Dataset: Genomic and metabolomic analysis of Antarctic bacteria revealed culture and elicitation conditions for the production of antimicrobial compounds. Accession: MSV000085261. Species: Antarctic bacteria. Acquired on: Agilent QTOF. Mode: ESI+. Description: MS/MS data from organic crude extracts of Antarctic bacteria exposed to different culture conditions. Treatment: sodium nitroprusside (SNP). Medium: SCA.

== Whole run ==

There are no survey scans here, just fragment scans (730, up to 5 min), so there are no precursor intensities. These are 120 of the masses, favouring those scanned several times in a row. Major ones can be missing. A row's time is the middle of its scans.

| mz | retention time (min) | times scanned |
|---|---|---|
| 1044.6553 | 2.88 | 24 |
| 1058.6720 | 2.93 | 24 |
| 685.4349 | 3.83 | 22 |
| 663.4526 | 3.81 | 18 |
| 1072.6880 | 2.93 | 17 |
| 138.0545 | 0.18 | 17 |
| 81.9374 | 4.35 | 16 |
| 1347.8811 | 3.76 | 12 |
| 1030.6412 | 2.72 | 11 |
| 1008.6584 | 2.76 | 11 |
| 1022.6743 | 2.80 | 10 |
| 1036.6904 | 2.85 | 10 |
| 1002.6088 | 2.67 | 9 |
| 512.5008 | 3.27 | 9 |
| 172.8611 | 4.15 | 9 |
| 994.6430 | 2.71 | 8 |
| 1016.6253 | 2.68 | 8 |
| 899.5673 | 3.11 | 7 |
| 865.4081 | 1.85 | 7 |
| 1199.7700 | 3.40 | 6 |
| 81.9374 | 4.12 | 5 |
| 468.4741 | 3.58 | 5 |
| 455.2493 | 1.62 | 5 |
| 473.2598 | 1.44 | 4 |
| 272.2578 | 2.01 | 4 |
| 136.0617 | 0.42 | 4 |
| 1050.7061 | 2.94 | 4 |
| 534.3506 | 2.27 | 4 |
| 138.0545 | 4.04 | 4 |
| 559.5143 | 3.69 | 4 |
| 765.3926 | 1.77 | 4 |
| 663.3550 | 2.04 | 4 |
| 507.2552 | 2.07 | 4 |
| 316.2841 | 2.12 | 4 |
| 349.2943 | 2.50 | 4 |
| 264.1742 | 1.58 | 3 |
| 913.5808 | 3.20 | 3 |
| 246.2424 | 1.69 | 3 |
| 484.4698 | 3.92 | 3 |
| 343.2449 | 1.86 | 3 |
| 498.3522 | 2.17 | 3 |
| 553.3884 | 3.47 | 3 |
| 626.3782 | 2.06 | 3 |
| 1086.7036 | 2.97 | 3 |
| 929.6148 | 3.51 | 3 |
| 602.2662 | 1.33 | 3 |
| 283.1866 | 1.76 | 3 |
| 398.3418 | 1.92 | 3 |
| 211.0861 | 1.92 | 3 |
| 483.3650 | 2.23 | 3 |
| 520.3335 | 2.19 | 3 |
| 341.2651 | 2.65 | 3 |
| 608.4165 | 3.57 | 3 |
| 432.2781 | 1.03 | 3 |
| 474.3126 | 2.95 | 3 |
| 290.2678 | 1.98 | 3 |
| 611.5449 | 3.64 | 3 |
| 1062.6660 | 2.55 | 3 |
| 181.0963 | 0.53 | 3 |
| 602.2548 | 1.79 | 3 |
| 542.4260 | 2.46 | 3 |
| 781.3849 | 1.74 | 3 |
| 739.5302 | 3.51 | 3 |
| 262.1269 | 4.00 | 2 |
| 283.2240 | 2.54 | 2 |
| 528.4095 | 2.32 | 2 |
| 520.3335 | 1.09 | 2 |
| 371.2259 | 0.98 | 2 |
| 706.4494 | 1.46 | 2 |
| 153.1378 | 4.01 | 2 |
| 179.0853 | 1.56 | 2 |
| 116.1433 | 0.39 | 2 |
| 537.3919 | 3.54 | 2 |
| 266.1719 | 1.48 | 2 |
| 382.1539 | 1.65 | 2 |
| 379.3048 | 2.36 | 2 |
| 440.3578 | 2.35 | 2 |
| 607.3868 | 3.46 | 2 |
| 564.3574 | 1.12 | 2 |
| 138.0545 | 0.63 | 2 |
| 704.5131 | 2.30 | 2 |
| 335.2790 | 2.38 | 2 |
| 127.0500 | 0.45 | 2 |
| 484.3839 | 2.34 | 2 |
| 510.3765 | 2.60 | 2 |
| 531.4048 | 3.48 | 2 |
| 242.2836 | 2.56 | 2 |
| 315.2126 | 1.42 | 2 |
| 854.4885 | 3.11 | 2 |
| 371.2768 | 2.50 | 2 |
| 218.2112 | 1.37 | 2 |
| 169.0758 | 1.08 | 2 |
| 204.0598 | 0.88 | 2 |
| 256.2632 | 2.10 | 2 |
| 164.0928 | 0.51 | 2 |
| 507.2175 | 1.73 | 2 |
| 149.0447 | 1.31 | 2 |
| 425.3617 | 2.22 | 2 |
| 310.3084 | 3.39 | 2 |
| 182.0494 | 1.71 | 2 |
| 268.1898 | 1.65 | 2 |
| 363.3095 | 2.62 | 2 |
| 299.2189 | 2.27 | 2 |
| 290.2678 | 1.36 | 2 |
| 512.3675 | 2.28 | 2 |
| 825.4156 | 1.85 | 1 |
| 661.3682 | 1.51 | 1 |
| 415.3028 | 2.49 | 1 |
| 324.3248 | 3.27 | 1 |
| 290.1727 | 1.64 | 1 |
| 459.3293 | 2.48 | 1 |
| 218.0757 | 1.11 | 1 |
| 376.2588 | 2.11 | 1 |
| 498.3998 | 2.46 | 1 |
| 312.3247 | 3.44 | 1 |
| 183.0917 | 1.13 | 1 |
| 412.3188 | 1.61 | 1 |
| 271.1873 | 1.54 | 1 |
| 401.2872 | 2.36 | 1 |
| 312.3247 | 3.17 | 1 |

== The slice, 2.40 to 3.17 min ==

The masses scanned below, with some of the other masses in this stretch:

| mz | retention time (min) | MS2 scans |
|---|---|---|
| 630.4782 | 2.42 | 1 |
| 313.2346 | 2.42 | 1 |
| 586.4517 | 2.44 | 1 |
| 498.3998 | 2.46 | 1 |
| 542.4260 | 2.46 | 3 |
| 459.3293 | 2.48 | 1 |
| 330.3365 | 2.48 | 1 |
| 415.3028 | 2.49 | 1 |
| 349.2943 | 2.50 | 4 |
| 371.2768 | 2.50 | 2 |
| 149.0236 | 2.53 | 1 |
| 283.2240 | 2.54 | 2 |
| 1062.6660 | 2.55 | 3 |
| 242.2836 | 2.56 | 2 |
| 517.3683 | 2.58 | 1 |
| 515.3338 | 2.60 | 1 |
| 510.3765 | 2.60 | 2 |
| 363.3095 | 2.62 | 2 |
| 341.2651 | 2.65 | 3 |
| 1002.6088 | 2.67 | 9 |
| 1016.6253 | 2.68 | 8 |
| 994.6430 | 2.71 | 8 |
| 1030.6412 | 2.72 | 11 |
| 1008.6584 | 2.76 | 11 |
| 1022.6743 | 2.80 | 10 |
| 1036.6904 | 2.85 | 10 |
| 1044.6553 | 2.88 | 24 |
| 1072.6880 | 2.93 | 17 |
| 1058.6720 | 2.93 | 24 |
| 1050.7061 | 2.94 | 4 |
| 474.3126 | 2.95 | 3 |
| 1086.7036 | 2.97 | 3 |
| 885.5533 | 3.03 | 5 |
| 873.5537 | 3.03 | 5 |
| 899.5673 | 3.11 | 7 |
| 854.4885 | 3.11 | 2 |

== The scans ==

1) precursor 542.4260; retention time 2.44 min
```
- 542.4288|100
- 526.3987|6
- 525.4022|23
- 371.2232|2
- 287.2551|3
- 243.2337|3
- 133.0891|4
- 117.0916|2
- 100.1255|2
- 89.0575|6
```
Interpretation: C27H60NO9+; most likely C27H56O9 as [M+NH4]+. No structure assigned. Estimated probability 0.92. Class: Organooxygen compounds.
Structure candidates for C27H56O9 [M+NH4]+, most likely first: 0.47 CCCCCCCCCCCOCCOCCOCCOCCOCCOCCOCCOCCO | 0.53 something else
Fragment ions: 542.4288 C27H60NO9+ (precursor) | 525.4022 C27H57O9+ | 371.2232 C16H35O9+ | 287.2551 C17H35O3+ | 117.0916 C6H13O2+

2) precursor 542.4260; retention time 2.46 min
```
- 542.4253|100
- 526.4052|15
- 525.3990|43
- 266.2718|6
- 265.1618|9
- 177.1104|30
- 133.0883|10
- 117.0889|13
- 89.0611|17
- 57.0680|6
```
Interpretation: Ion formula probably C27H60NO9+. This scan alone may not settle the call. Estimated probability 0.87.
Fragment ions: 542.4253 C27H60NO9+ (precursor) | 525.3990 C27H57O9+ | 265.1618 C12H25O6+ | 177.1104 C8H17O4+

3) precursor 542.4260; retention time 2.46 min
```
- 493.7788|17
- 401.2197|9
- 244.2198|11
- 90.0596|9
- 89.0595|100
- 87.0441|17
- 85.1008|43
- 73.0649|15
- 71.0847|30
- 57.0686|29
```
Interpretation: C27H60NO9+; most likely C27H56O9 as [M+NH4]+. No structure assigned. Estimated probability 0.92. Class: Organooxygen compounds.
Structure candidates for C27H56O9 [M+NH4]+, most likely first: 0.50 CCCCCCCCCCCOCCOCCOCCOCCOCCOCCOCCOCCO | 0.50 something else
Fragment ions: 89.0595 C4H9O2+ | 87.0441 C4H7O2+ | 85.1008 C6H13+ | 73.0649 C4H9O+ | 71.0847 C5H11+ | 57.0686 C4H9+

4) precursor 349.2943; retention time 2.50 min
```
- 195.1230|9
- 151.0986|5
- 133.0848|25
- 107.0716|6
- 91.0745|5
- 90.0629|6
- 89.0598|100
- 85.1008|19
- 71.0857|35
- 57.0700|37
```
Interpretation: Composition C19H41O5+; not identified further. This scan alone may not settle the call. Estimated probability 0.95.
Fragment ions: 195.1230 C8H19O5+ | 91.0745 C4H11O2+ | 85.1008 C6H13+ | 71.0857 C5H11+ | 57.0700 C4H9+

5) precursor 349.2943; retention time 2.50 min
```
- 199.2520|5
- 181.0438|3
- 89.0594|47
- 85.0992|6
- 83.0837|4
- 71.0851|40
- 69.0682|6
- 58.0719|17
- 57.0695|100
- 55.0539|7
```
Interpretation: Tentatively 2-[2-[2-(2-undecoxyethoxy)ethoxy]ethoxy]ethanol, CCCCCCCCCCCOCCOCCOCCOCCO or a related isomer (C19H40O5, [M+H]+). Estimated probability 0.55. Class: Organooxygen compounds.
Fragment ions: 83.0837 C6H11+ | 71.0851 C5H11+ | 69.0682 C5H9+ | 57.0695 C4H9+ | 55.0539 C4H7+

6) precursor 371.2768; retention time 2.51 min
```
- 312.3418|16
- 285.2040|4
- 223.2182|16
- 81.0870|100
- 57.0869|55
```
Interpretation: Appears at about the same time as scan 5, and together they fit one molecule, C19H40O5, as [M+H]+ there and [M+Na]+ here. That would make the ion C19H40NaO5+.

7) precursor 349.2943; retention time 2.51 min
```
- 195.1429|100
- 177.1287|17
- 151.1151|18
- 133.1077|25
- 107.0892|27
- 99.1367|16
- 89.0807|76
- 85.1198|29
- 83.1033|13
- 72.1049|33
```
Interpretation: Composition C19H41O5+; not identified further. This scan alone may not settle the call. Some main peaks are unassigned, so the spectrum may be mixed.

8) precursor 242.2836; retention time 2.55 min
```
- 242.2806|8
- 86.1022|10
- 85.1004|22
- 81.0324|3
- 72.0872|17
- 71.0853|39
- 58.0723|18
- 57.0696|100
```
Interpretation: Composition C16H36N+; not identified further. Estimated probability 1.00. Class: Organonitrogen compounds.
Fragment ions: 242.2806 C16H36N+ (precursor) | 85.1004 C6H13+ | 71.0853 C5H11+ | 57.0696 C4H9+

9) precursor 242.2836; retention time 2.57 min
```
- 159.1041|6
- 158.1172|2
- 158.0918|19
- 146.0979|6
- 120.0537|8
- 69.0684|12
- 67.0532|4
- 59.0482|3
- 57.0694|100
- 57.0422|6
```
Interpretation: Composition C16H36N+; not identified further. Estimated probability 1.00. Class: Organonitrogen compounds.
Fragment ions: 69.0684 C5H9+ | 57.0694 C4H9+

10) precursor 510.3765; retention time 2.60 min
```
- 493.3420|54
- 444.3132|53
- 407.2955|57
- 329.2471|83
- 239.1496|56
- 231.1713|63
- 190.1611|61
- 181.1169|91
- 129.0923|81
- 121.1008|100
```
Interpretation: Unknown.

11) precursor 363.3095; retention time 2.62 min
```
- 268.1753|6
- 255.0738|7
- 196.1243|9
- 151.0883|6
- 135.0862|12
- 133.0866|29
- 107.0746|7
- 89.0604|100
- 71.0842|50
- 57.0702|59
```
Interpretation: Level 3: C20H42O5 | [M+H]+ | 3,6,9,12-Tetraoxatetracosan-1-ol or isomer | CCCCCCCCCCCCOCCOCCOCCOCCO The spectrum does not place double bonds or branches.
Fragment ions: 71.0842 C5H11+ | 57.0702 C4H9+

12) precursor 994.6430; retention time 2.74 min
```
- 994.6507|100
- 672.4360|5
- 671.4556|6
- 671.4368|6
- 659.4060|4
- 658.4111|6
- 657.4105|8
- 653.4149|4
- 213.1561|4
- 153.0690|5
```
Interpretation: Ion formula probably C50H88N7O13+. This scan alone may not settle the call. Estimated probability 0.72.
Structure candidates for C50H87N7O13 [M+H]+, most likely first: 0.13 CCCCCCCCCC1CC(=O)NC(CCC(=O)O)C(=O)NC(CC(C)C)C(=O)NC(CC(C)C)C(=O)NC(C(C)C)C(=O)NC(CC(=O)O)C(=O)NC(CC(C)C)C(=O)NC(CC(C)C)C(=O)O1 | 0.08 Lipopeptide NO, CC(C)CCCCCCC1CC(=O)NC(CCC(=O)O)C(=O)NC(CC(C)C)C(=O)NC(CC(C)C)C(=O)NC(C(C)C)C(=O)NC(CC(=O)O)C(=O)NC(CC(C)C)C(=O)NC(CC(C)C)C(=O)O1 | 0.79 something else
Fragment ions: 994.6507 C50H88N7O13+ (precursor) | 153.0690 C12H9+

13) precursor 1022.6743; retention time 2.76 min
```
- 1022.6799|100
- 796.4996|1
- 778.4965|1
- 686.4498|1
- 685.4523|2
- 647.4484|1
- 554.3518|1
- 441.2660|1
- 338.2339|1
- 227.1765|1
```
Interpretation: [M+H]+ of C52H91N7O13: Surfactin B, CC(C)CCCCCCCCC1CC(=O)NC(CCC(=O)O)C(=O)NC(CC(C)C)C(=O)NC(CC(C)C)C(=O)NC(C(C)C)C(=O)NC(CC(=O)O)C(=O)NC(CC(C)C)C(=O)NC(CC(C)C)C(=O)O1, or an isomer much like it. Estimated probability 0.99. Class: Peptidomimetics.
Structure candidates for C52H91N7O13 [M+H]+, most likely first: 0.19 Surfactin B, CC(C)CCCCCCCCC1CC(=O)NC(CCC(=O)O)C(=O)NC(CC(C)C)C(=O)NC(CC(C)C)C(=O)NC(C(C)C)C(=O)NC(CC(=O)O)C(=O)NC(CC(C)C)C(=O)NC(CC(C)C)C(=O)O1 | 0.16 Surfactin, CCCCCCCCCCCC1CC(=O)NC(CCC(=O)O)C(=O)NC(CC(C)C)C(=O)NC(CC(C)C)C(=O)NC(C(C)C)C(=O)NC(CC(=O)O)C(=O)NC(CC(C)C)C(=O)NC(CC(C)C)C(=O)O1 | 0.13 CCC(C)C1NC(=O)C(CC(C)C)NC(=O)C(CC(=O)O)NC(=O)C(C(C)C)NC(=O)C(CC(C)C)NC(=O)C(CC(C)C)NC(=O)C(CCC(=O)O)NC(=O)CC(CCCCCCCCC(C)C)OC1=O | 0.09 CCC(C)CCCCCCCC1CC(=O)NC(CCC(=O)O)C(=O)NC(CC(C)C)C(=O)NC(CC(C)C)C(=O)NC(C(C)C)C(=O)NC(CC(=O)O)C(=O)NC(CC(C)C)C(=O)NC(CC(C)C)C(=O)O1 | 0.04 CC(C)CCCCCCCCCC1CC(=O)NC(CC(=O)O)C(=O)NC(CC(C)C)C(=O)NC(CC(C)C)C(=O)NC(C(C)C)C(=O)NC(C(C)C)C(=O)NC(CCC(=O)O)C(=O)NC(CC(C)C)C(=O)O1 | 0.39 something else

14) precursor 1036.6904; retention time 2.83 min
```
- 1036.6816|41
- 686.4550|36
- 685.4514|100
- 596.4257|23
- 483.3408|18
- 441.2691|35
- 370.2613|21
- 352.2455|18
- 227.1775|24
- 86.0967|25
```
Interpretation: [M+H]+ of C53H93N7O13: Surfactin C, CC(C)CCCCCCCCCC1CC(O)=NC(CCC(=O)O)C(O)=NC(CC(C)C)C(O)=NC(CC(C)C)C(O)=NC(C(C)C)C(O)=NC(CC(=O)O)C(O)=NC(CC(C)C)C(O)=NC(CC(C)C)C(=O)O1, or an isomer much like it. Estimated probability 0.93. Class: Peptidomimetics.
Structure candidates for C53H93N7O13 [M+H]+, most likely first: 0.46 Surfactin C, CC(C)CCCCCCCCCC1CC(O)=NC(CCC(=O)O)C(O)=NC(CC(C)C)C(O)=NC(CC(C)C)C(O)=NC(C(C)C)C(O)=NC(CC(=O)O)C(O)=NC(CC(C)C)C(O)=NC(CC(C)C)C(=O)O1 | 0.17 CC(C)CCCCCCCCCCC1OC(=O)C(CC(C)C)NC(=O)C(CC(C)C)NC(=O)C(CC(=O)O)NC(=O)C(C(C)C)NC(=O)C(CC(C)C)NC(=O)C(CC(C)C)NC(=O)C(CCC(=O)O)NC1=O | 0.05 CCCCCCCCCCCCC1CC(=O)NC(CCC(=O)O)C(=O)NC(CC(C)C)C(=O)NC(CC(C)C)C(=O)NC(C(C)C)C(=O)NC(CC(=O)O)C(=O)NC(CC(C)C)C(=O)NC(CC(C)C)C(=O)O1 | 0.05 CCC(C)CCCCCCCCC1CC(O)=NC(CCC(=O)O)C(O)=NC(CC(C)C)C(O)=NC(CC(C)C)C(O)=NC(C(C)C)C(O)=NC(CC(=O)O)C(O)=NC(CC(C)C)C(O)=NC(CC(C)C)C(=O)O1 | 0.05 CC(C)CCCCCCCCCC1CC(=O)OC(=O)CCC(N)C(=O)NC(CC(C)C)C(=O)NC(CC(C)C)C(=O)NC(C(C)C)C(=O)NC(CC(=O)O)C(=O)NC(CC(C)C)C(=O)NC(CC(C)C)C(=O)O1 | 0.22 something else
Fragment ions: 1036.6816 C53H94N7O13+ (precursor) | 227.1775 C17H23+ | 86.0967 C5H12N+

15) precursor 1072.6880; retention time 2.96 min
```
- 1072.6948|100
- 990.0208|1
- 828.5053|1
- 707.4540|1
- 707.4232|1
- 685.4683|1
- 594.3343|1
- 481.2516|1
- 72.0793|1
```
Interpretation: Tentatively Surfactin D, CC(C)CCCCCCCCCCC1CC(=O)NC(CCC(=O)O)C(=O)NC(CC(C)C)C(=O)NC(CC(C)C)C(=O)NC(C(C)C)C(=O)NC(CC(=O)O)C(=O)NC(CC(C)C)C(=O)NC(CC(C)C)C(=O)O1 or a related isomer (C54H95N7O13, [M+Na]+). This scan alone may not settle the call. Estimated probability 0.69.
Structure candidates for C54H95N7O13 [M+Na]+, most likely first: 0.13 Surfactin D, CC(C)CCCCCCCCCCC1CC(=O)NC(CCC(=O)O)C(=O)NC(CC(C)C)C(=O)NC(CC(C)C)C(=O)NC(C(C)C)C(=O)NC(CC(=O)O)C(=O)NC(CC(C)C)C(=O)NC(CC(C)C)C(=O)O1 | 0.87 something else
Fragment ions: 1072.6948 C54H95N7NaO13+ (precursor) | 72.0793 C4H10N+

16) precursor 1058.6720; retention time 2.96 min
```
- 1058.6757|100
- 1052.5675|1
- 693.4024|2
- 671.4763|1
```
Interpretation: Elutes with scan 14, and the two masses fit one molecule, C53H93N7O13, as [M+H]+ there and [M+Na]+ here. Going by this scan only: Tentatively CC(C)CCCCCCCCCCC1OC(=O)C(CC(C)C)NC(=O)C(CC(C)C)NC(=O)C(CC(=O)O)NC(=O)C(C(C)C)NC(=O)C(CC(C)C)NC(=O)C(CC(C)C)NC(=O)C(CCC(=O)O)NC1=O or a related isomer (C53H93N7O13, [M+Na]+). Estimated probability 0.51. Class: Peptidomimetics. This scan alone may not settle the call.

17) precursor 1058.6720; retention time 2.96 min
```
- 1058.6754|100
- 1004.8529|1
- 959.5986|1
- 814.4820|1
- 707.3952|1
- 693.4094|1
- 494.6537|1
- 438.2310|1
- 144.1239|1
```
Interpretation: Appears at about the same time as scan 14, and the two masses fit one molecule, C53H93N7O13, as [M+H]+ there and [M+Na]+ here. So this ion is probably C53H93N7NaO13+.
Fragment ions: 1058.6754 C53H93N7NaO13+ (precursor) | 144.1239 C5H14N5+

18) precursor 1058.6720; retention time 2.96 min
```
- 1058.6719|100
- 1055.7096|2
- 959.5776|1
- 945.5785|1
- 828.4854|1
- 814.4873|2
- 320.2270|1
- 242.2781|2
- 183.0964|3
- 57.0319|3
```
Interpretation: Appears at about the same time as scan 14, and together they fit one molecule, C53H93N7O13, as [M+H]+ there and [M+Na]+ here. Without that clue: Tentatively CC(C)CCCCCCCCCCC1OC(=O)C(CC(C)C)NC(=O)C(CC(C)C)NC(=O)C(CC(=O)O)NC(=O)C(C(C)C)NC(=O)C(CC(C)C)NC(=O)C(CC(C)C)NC(=O)C(CCC(=O)O)NC1=O or a related isomer (C53H93N7O13, [M+Na]+). Estimated probability 0.52. Class: Peptidomimetics.

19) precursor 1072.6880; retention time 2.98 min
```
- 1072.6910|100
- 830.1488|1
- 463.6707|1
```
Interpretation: Ion formula probably C54H95N7NaO13+. This scan alone may not settle the call.

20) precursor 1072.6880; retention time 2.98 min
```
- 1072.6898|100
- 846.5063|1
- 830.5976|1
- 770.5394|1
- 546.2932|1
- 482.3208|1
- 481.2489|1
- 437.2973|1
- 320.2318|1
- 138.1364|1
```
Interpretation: Tentatively Surfactin D, CC(C)CCCCCCCCCCC1CC(=O)NC(CCC(=O)O)C(=O)NC(CC(C)C)C(=O)NC(CC(C)C)C(=O)NC(C(C)C)C(=O)NC(CC(=O)O)C(=O)NC(CC(C)C)C(=O)NC(CC(C)C)C(=O)O1 or a related isomer (C54H95N7O13, [M+Na]+). This scan alone may not settle the call. Estimated probability 0.69.
Structure candidates for C54H95N7O13 [M+Na]+, most likely first: 0.13 Surfactin D, CC(C)CCCCCCCCCCC1CC(=O)NC(CCC(=O)O)C(=O)NC(CC(C)C)C(=O)NC(CC(C)C)C(=O)NC(C(C)C)C(=O)NC(CC(=O)O)C(=O)NC(CC(C)C)C(=O)NC(CC(C)C)C(=O)O1 | 0.87 something else

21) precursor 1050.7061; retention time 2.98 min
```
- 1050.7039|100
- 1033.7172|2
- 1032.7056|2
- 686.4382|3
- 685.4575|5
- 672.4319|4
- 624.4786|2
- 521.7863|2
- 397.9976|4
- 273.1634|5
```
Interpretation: Comes out with scan 15, and together they fit one molecule, C54H95N7O13, as [M+Na]+ there and [M+H]+ here. Tentatively Surfactin D, CC(C)CCCCCCCCCCC1CC(=O)NC(CCC(=O)O)C(=O)NC(CC(C)C)C(=O)NC(CC(C)C)C(=O)NC(C(C)C)C(=O)NC(CC(=O)O)C(=O)NC(CC(C)C)C(=O)NC(CC(C)C)C(=O)O1 or a related isomer (C54H95N7O13, [M+H]+). This scan alone may not settle the call. Estimated probability 0.69.

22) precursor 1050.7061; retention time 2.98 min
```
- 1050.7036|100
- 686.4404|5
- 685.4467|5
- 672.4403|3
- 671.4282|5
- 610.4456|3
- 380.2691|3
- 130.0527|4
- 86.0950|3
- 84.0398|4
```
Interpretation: Appears at about the same time as scan 15, and together they fit one molecule, C54H95N7O13, as [M+Na]+ there and [M+H]+ here. Tentatively Surfactin D, CC(C)CCCCCCCCCCC1CC(=O)NC(CCC(=O)O)C(=O)NC(CC(C)C)C(=O)NC(CC(C)C)C(=O)NC(C(C)C)C(=O)NC(CC(=O)O)C(=O)NC(CC(C)C)C(=O)NC(CC(C)C)C(=O)O1 or a related isomer (C54H95N7O13, [M+H]+). Estimated probability 0.58. Class: Peptidomimetics.
Fragment ions: 1050.7036 C54H96N7O13+ (precursor) | 380.2691 C24H34N3O+ | 86.0950 C5H12N+

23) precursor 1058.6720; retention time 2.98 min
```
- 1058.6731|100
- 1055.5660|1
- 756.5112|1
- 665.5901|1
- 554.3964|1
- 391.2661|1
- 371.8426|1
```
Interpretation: Elutes with scan 14, and together they fit one molecule, C53H93N7O13, as [M+H]+ there and [M+Na]+ here. Tentatively Surfactin C, CC(C)CCCCCCCCCC1CC(O)=NC(CCC(=O)O)C(O)=NC(CC(C)C)C(O)=NC(CC(C)C)C(O)=NC(C(C)C)C(O)=NC(CC(=O)O)C(O)=NC(CC(C)C)C(O)=NC(CC(C)C)C(=O)O1 or a related isomer (C53H93N7O13, [M+Na]+). Estimated probability 0.52.

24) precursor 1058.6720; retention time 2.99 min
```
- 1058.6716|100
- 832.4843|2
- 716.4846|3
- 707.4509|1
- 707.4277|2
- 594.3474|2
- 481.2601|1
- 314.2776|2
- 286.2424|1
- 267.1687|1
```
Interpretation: Comes out with scan 14, and the two masses fit one molecule, C53H93N7O13, as [M+H]+ there and [M+Na]+ here. That would make the ion C53H93N7NaO13+.

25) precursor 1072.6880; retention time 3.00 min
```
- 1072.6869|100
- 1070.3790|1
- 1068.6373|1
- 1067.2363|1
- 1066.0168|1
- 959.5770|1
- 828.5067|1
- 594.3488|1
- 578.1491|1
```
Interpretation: Ion formula probably C54H95N7NaO13+. This scan alone may not settle the call.

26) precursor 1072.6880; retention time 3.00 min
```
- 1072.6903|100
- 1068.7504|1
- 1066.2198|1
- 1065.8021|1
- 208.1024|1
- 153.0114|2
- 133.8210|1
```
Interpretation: Ion formula probably C54H95N7NaO13+. This scan alone may not settle the call.

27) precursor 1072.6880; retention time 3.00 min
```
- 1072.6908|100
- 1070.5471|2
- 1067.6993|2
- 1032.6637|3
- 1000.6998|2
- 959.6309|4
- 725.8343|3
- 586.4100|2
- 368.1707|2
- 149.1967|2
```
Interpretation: Tentatively Surfactin D, CC(C)CCCCCCCCCCC1CC(=O)NC(CCC(=O)O)C(=O)NC(CC(C)C)C(=O)NC(CC(C)C)C(=O)NC(C(C)C)C(=O)NC(CC(=O)O)C(=O)NC(CC(C)C)C(=O)NC(CC(C)C)C(=O)O1 or a related isomer (C54H95N7O13, [M+Na]+). This scan alone may not settle the call. Estimated probability 0.69.
Structure candidates for C54H95N7O13 [M+Na]+, most likely first: 0.13 Surfactin D, CC(C)CCCCCCCCCCC1CC(=O)NC(CCC(=O)O)C(=O)NC(CC(C)C)C(=O)NC(CC(C)C)C(=O)NC(C(C)C)C(=O)NC(CC(=O)O)C(=O)NC(CC(C)C)C(=O)NC(CC(C)C)C(=O)O1 | 0.87 something else

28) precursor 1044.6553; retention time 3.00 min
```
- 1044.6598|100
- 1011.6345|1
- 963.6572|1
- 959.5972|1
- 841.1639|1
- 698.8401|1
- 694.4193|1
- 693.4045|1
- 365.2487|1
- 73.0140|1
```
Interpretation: This mass peaks at the same time as that of scan 13, and the two masses fit one molecule, C52H91N7O13, as [M+H]+ there and [M+Na]+ here. Tentatively Surfactin B, CC(C)CCCCCCCCC1CC(=O)NC(CCC(=O)O)C(=O)NC(CC(C)C)C(=O)NC(CC(C)C)C(=O)NC(C(C)C)C(=O)NC(CC(=O)O)C(=O)NC(CC(C)C)C(=O)NC(CC(C)C)C(=O)O1 or a related isomer (C52H91N7O13, [M+Na]+). Estimated probability 0.63.
Structure candidates for C52H91N7O13 [M+Na]+, most likely first: 0.20 Surfactin B, CC(C)CCCCCCCCC1CC(=O)NC(CCC(=O)O)C(=O)NC(CC(C)C)C(=O)NC(CC(C)C)C(=O)NC(C(C)C)C(=O)NC(CC(=O)O)C(=O)NC(CC(C)C)C(=O)NC(CC(C)C)C(=O)O1 | 0.07 Surfactin, CCCCCCCCCCCC1CC(=O)NC(CCC(=O)O)C(=O)NC(CC(C)C)C(=O)NC(CC(C)C)C(=O)NC(C(C)C)C(=O)NC(CC(=O)O)C(=O)NC(CC(C)C)C(=O)NC(CC(C)C)C(=O)O1 | 0.73 something else

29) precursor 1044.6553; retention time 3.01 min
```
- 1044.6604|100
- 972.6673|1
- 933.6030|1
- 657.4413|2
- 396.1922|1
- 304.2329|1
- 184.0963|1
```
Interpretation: This mass peaks at the same time as that of scan 13, and together they fit one molecule, C52H91N7O13, as [M+H]+ there and [M+Na]+ here. So this ion is probably C52H91N7NaO13+.
Fragment ions: 1044.6604 C52H91N7NaO13+ (precursor) | 184.0963 C9H14NO3+

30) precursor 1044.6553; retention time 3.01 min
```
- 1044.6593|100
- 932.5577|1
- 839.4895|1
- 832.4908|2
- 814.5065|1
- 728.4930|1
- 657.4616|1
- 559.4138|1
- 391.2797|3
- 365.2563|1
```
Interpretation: This mass peaks at the same time as that of scan 13, and together they fit one molecule, C52H91N7O13, as [M+H]+ there and [M+Na]+ here. Likely Surfactin B, CC(C)CCCCCCCCC1CC(=O)NC(CCC(=O)O)C(=O)NC(CC(C)C)C(=O)NC(CC(C)C)C(=O)NC(C(C)C)C(=O)NC(CC(=O)O)C(=O)NC(CC(C)C)C(=O)NC(CC(C)C)C(=O)O1 or a close isomer (C52H91N7O13, [M+Na]+). Estimated probability 0.73. Class: Peptidomimetics. This scan alone may not settle the call.

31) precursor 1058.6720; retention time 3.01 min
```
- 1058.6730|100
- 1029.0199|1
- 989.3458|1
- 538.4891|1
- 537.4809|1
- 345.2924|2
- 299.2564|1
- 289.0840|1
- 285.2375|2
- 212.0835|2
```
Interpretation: Comes out with scan 14, and together they fit one molecule, C53H93N7O13, as [M+H]+ there and [M+Na]+ here. Tentatively Surfactin C, CC(C)CCCCCCCCCC1CC(O)=NC(CCC(=O)O)C(O)=NC(CC(C)C)C(O)=NC(CC(C)C)C(O)=NC(C(C)C)C(O)=NC(CC(=O)O)C(O)=NC(CC(C)C)C(O)=NC(CC(C)C)C(=O)O1 or a related isomer (C53H93N7O13, [M+Na]+). Estimated probability 0.60.
Structure candidates for C53H93N7O13 [M+Na]+, most likely first: 0.39 Surfactin C, CC(C)CCCCCCCCCC1CC(O)=NC(CCC(=O)O)C(O)=NC(CC(C)C)C(O)=NC(CC(C)C)C(O)=NC(C(C)C)C(O)=NC(CC(=O)O)C(O)=NC(CC(C)C)C(O)=NC(CC(C)C)C(=O)O1 | 0.61 something else
Fragment ions: 1058.6730 C53H93N7NaO13+ (precursor) | 345.2924 C22H37N2O+

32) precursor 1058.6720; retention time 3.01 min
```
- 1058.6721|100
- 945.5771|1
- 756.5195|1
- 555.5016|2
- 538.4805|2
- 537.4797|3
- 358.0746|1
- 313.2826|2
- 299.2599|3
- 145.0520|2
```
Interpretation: Elutes with scan 14, and together they fit one molecule, C53H93N7O13, as [M+H]+ there and [M+Na]+ here. Tentatively Surfactin C, CC(C)CCCCCCCCCC1CC(O)=NC(CCC(=O)O)C(O)=NC(CC(C)C)C(O)=NC(CC(C)C)C(O)=NC(C(C)C)C(O)=NC(CC(=O)O)C(O)=NC(CC(C)C)C(O)=NC(CC(C)C)C(=O)O1 or a related isomer (C53H93N7O13, [M+Na]+). Estimated probability 0.60.
Structure candidates for C53H93N7O13 [M+Na]+, most likely first: 0.39 Surfactin C, CC(C)CCCCCCCCCC1CC(O)=NC(CCC(=O)O)C(O)=NC(CC(C)C)C(O)=NC(CC(C)C)C(O)=NC(C(C)C)C(O)=NC(CC(=O)O)C(O)=NC(CC(C)C)C(O)=NC(CC(C)C)C(=O)O1 | 0.61 something else

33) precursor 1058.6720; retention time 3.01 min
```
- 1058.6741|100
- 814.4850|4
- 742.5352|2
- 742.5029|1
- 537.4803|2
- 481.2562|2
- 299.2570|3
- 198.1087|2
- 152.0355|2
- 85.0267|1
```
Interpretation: Appears at about the same time as scan 14, and together they fit one molecule, C53H93N7O13, as [M+H]+ there and [M+Na]+ here. The ion is then C53H93N7NaO13+.

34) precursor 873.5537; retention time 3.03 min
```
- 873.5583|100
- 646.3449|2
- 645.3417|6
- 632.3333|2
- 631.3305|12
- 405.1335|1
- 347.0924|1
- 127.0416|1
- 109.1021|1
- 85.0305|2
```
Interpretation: Fragments with one fitting formula: 109.1021 C8H13+.

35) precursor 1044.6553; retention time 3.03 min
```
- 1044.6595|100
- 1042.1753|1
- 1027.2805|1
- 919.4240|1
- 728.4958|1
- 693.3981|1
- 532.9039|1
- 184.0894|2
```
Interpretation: This mass peaks at the same time as that of scan 13, and the two masses fit one molecule, C52H91N7O13, as [M+H]+ there and [M+Na]+ here. Likely Surfactin B, CC(C)CCCCCCCCC1CC(=O)NC(CCC(=O)O)C(=O)NC(CC(C)C)C(=O)NC(CC(C)C)C(=O)NC(C(C)C)C(=O)NC(CC(=O)O)C(=O)NC(CC(C)C)C(=O)NC(CC(C)C)C(=O)O1 or a close isomer (C52H91N7O13, [M+Na]+). Estimated probability 0.75. Class: Peptidomimetics. This scan alone may not settle the call.
Structure candidates for C52H91N7O13 [M+Na]+, most likely first: 0.35 Surfactin B, CC(C)CCCCCCCCC1CC(=O)NC(CCC(=O)O)C(=O)NC(CC(C)C)C(=O)NC(CC(C)C)C(=O)NC(C(C)C)C(=O)NC(CC(=O)O)C(=O)NC(CC(C)C)C(=O)NC(CC(C)C)C(=O)O1 | 0.08 Surfactin, CCCCCCCCCCCC1CC(=O)NC(CCC(=O)O)C(=O)NC(CC(C)C)C(=O)NC(CC(C)C)C(=O)NC(C(C)C)C(=O)NC(CC(=O)O)C(=O)NC(CC(C)C)C(=O)NC(CC(C)C)C(=O)O1 | 0.57 something else

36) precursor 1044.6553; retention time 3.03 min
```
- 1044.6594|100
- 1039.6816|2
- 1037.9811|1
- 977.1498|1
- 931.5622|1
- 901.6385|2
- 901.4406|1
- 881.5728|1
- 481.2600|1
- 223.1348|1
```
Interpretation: This mass peaks at the same time as that of scan 13, and together they fit one molecule, C52H91N7O13, as [M+H]+ there and [M+Na]+ here. That would make the ion C52H91N7NaO13+.

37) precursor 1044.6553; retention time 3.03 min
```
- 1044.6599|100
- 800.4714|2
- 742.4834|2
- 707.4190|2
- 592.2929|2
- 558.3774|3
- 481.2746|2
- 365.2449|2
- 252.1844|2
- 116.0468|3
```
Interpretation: This mass peaks at the same time as that of scan 13, and together they fit one molecule, C52H91N7O13, as [M+H]+ there and [M+Na]+ here. Tentatively Surfactin B, CC(C)CCCCCCCCC1CC(=O)NC(CCC(=O)O)C(=O)NC(CC(C)C)C(=O)NC(CC(C)C)C(=O)NC(C(C)C)C(=O)NC(CC(=O)O)C(=O)NC(CC(C)C)C(=O)NC(CC(C)C)C(=O)O1 or a related isomer (C52H91N7O13, [M+Na]+). Estimated probability 0.58.
Fragment ions: 1044.6599 C52H91N7NaO13+ (precursor) | 116.0468 C6H7NNa+

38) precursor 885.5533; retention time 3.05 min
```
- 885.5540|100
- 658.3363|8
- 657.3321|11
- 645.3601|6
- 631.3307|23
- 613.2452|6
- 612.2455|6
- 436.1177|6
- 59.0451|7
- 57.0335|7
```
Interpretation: Fragments with one fitting formula: 57.0335 C3H5O+.

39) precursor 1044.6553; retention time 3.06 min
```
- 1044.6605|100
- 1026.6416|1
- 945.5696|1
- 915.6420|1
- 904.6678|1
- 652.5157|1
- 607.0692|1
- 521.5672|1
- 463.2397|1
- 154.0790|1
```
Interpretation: This mass peaks at the same time as that of scan 13, and together they fit one molecule, C52H91N7O13, as [M+H]+ there and [M+Na]+ here. Going by this scan only: Likely Surfactin, CCCCCCCCCCCC1CC(=O)NC(CCC(=O)O)C(=O)NC(CC(C)C)C(=O)NC(CC(C)C)C(=O)NC(C(C)C)C(=O)NC(CC(=O)O)C(=O)NC(CC(C)C)C(=O)NC(CC(C)C)C(=O)O1 or a close isomer (C52H91N7O13, [M+Na]+). This scan alone may not settle the call. Estimated probability 0.74.
Structure candidates for C52H91N7O13 [M+Na]+, most likely first: 0.15 Surfactin, CCCCCCCCCCCC1CC(=O)NC(CCC(=O)O)C(=O)NC(CC(C)C)C(=O)NC(CC(C)C)C(=O)NC(C(C)C)C(=O)NC(CC(=O)O)C(=O)NC(CC(C)C)C(=O)NC(CC(C)C)C(=O)O1 | 0.09 Surfactin B, CC(C)CCCCCCCCC1CC(=O)NC(CCC(=O)O)C(=O)NC(CC(C)C)C(=O)NC(CC(C)C)C(=O)NC(C(C)C)C(=O)NC(CC(=O)O)C(=O)NC(CC(C)C)C(=O)NC(CC(C)C)C(=O)O1 | 0.03 [Leu4]Surfactin, CC(C)CCCCCCCC1CC(=O)NC(CCC(=O)O)C(=O)NC(CC(C)C)C(=O)NC(CC(C)C)C(=O)NC(CC(C)C)C(=O)NC(CC(=O)O)C(=O)NC(CC(C)C)C(=O)NC(CC(C)C)C(=O)O1 | 0.73 something else
Fragment ions: 1044.6605 C52H91N7NaO13+ (precursor) | 1026.6416 C52H89N7NaO12+

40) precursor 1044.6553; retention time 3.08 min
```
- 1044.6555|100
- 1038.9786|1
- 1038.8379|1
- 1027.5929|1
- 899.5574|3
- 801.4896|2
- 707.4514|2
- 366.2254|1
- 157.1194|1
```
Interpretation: This mass peaks at the same time as that of scan 13, and the two masses fit one molecule, C52H91N7O13, as [M+H]+ there and [M+Na]+ here. Without that clue: Likely Surfactin, CCCCCCCCCCCC1CC(=O)NC(CCC(=O)O)C(=O)NC(CC(C)C)C(=O)NC(CC(C)C)C(=O)NC(C(C)C)C(=O)NC(CC(=O)O)C(=O)NC(CC(C)C)C(=O)NC(CC(C)C)C(=O)O1 or a close isomer (C52H91N7O13, [M+Na]+). This scan alone may not settle the call. Estimated probability 0.74.
Structure candidates for C52H91N7O13 [M+Na]+, most likely first: 0.15 Surfactin, CCCCCCCCCCCC1CC(=O)NC(CCC(=O)O)C(=O)NC(CC(C)C)C(=O)NC(CC(C)C)C(=O)NC(C(C)C)C(=O)NC(CC(=O)O)C(=O)NC(CC(C)C)C(=O)NC(CC(C)C)C(=O)O1 | 0.09 Surfactin B, CC(C)CCCCCCCCC1CC(=O)NC(CCC(=O)O)C(=O)NC(CC(C)C)C(=O)NC(CC(C)C)C(=O)NC(C(C)C)C(=O)NC(CC(=O)O)C(=O)NC(CC(C)C)C(=O)NC(CC(C)C)C(=O)O1 | 0.03 [Leu4]Surfactin, CC(C)CCCCCCCC1CC(=O)NC(CCC(=O)O)C(=O)NC(CC(C)C)C(=O)NC(CC(C)C)C(=O)NC(CC(C)C)C(=O)NC(CC(=O)O)C(=O)NC(CC(C)C)C(=O)NC(CC(C)C)C(=O)O1 | 0.73 something else

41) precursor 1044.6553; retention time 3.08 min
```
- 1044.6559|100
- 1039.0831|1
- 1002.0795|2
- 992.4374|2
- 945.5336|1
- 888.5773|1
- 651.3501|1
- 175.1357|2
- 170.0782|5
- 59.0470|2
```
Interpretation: This mass peaks at the same time as that of scan 13, and the two masses fit one molecule, C52H91N7O13, as [M+H]+ there and [M+Na]+ here. Going by this scan only: Likely Surfactin, CCCCCCCCCCCC1CC(=O)NC(CCC(=O)O)C(=O)NC(CC(C)C)C(=O)NC(CC(C)C)C(=O)NC(C(C)C)C(=O)NC(CC(=O)O)C(=O)NC(CC(C)C)C(=O)NC(CC(C)C)C(=O)O1 or a close isomer (C52H91N7O13, [M+Na]+). This scan alone may not settle the call. Estimated probability 0.74.
Structure candidates for C52H91N7O13 [M+Na]+, most likely first: 0.15 Surfactin, CCCCCCCCCCCC1CC(=O)NC(CCC(=O)O)C(=O)NC(CC(C)C)C(=O)NC(CC(C)C)C(=O)NC(C(C)C)C(=O)NC(CC(=O)O)C(=O)NC(CC(C)C)C(=O)NC(CC(C)C)C(=O)O1 | 0.09 Surfactin B, CC(C)CCCCCCCCC1CC(=O)NC(CCC(=O)O)C(=O)NC(CC(C)C)C(=O)NC(CC(C)C)C(=O)NC(C(C)C)C(=O)NC(CC(=O)O)C(=O)NC(CC(C)C)C(=O)NC(CC(C)C)C(=O)O1 | 0.03 [Leu4]Surfactin, CC(C)CCCCCCCC1CC(=O)NC(CCC(=O)O)C(=O)NC(CC(C)C)C(=O)NC(CC(C)C)C(=O)NC(CC(C)C)C(=O)NC(CC(=O)O)C(=O)NC(CC(C)C)C(=O)NC(CC(C)C)C(=O)O1 | 0.73 something else

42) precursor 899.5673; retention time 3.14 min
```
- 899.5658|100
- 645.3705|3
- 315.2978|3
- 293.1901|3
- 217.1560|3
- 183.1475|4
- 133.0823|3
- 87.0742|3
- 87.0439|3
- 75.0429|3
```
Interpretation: Fragments with one fitting formula: 87.0439 C4H7O2+, 75.0429 C3H7O2+.

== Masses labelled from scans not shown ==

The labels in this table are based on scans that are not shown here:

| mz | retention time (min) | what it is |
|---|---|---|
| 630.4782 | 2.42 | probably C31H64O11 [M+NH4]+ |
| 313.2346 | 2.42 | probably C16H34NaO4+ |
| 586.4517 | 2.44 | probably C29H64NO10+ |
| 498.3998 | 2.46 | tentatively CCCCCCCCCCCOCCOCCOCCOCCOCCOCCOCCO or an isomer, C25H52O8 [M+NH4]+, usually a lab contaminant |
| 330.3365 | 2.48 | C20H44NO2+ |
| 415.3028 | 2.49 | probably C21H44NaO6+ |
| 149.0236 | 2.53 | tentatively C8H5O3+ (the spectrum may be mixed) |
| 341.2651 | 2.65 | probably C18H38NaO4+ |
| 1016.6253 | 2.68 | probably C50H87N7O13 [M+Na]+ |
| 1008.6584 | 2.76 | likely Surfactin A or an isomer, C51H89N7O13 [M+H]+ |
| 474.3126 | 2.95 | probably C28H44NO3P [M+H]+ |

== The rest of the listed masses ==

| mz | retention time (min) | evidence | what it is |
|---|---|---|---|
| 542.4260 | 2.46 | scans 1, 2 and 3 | probably C27H56O9 [M+NH4]+ |
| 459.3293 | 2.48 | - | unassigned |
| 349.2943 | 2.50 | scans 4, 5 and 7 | tentatively 2-[2-[2-(2-undecoxyethoxy)ethoxy]ethoxy]ethanol or an isomer, C19H40O5 [M+H]+, usually a lab contaminant |
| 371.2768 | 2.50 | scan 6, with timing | probably [M+Na]+ of the molecule that gives 349.2943 (C19H40O5), usually a lab contaminant |
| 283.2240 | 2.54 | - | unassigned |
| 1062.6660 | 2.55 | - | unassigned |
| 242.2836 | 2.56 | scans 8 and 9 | C16H36N+ |
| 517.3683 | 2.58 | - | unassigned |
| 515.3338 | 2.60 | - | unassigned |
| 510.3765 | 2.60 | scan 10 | unassigned |
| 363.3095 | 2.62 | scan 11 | tentatively 3,6,9,12-Tetraoxatetracosan-1-ol or an isomer, C20H42O5 [M+H]+, usually a lab contaminant |
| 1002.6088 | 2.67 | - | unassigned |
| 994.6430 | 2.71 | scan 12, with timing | probably [M+H]+ of the molecule that gives 1016.6253 (C50H87N7O13) |
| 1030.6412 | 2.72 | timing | probably [M+Na]+ of the molecule that gives 1008.6584 (likely Surfactin A or an isomer) |
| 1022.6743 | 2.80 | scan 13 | Surfactin B or an isomer, C52H91N7O13 [M+H]+ |
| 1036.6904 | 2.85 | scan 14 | Surfactin C or an isomer, C53H93N7O13 [M+H]+ |
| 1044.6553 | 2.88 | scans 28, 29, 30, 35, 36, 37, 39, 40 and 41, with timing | probably [M+Na]+ of the molecule that gives 1022.6743 (Surfactin B or an isomer) |
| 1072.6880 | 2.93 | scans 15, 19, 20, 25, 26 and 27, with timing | probably [M+Na]+ of the molecule that gives 1050.7061 (tentatively Surfactin D or an isomer) |
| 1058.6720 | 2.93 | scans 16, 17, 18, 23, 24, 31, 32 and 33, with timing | tentatively CC(C)CCCCCCCCCCC1OC(=O)C(CC(C)C)NC(=O)C(CC(C)C)NC(=O)C(CC(=O)O)NC(=O)C(C(C)C)NC(=O)C(CC(C)C)NC(=O)C(CC(C)C)NC(=O)C(CCC(=O)O)NC1=O or an isomer, C53H93N7O13 [M+Na]+, though it may just be [M+Na]+ of the molecule that gives 1036.6904 (Surfactin C or an isomer) |
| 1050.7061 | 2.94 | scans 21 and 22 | tentatively Surfactin D or an isomer, C54H95N7O13 [M+H]+ |
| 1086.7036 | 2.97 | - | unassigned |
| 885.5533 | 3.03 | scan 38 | unassigned |
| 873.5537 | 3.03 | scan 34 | unassigned |
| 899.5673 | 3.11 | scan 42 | unassigned |
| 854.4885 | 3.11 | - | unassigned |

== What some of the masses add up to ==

- At 2.50 min, 2 masses probably come from one molecule, tentatively 2-[2-[2-(2-undecoxyethoxy)ethoxy]ethoxy]ethanol or an isomer (C19H40O5), usually a lab contaminant: 349.2943 [M+H]+ and 371.2768 [M+Na]+.
- At 2.68 min, 2 masses probably come from one molecule, C50H87N7O13: 1016.6253 [M+Na]+ and 994.6430 [M+H]+.
- At 2.76 min, 2 masses probably come from one molecule, likely Surfactin A or an isomer (C51H89N7O13): 1008.6584 [M+H]+ and 1030.6412 [M+Na]+.
- At 2.80 min, 2 masses probably come from one molecule, Surfactin B or an isomer (C52H91N7O13): 1022.6743 [M+H]+ and 1044.6553 [M+Na]+.
- At 2.94 min, 2 masses probably come from one molecule, tentatively Surfactin D or an isomer (C54H95N7O13): 1050.7061 [M+H]+ and 1072.6880 [M+Na]+.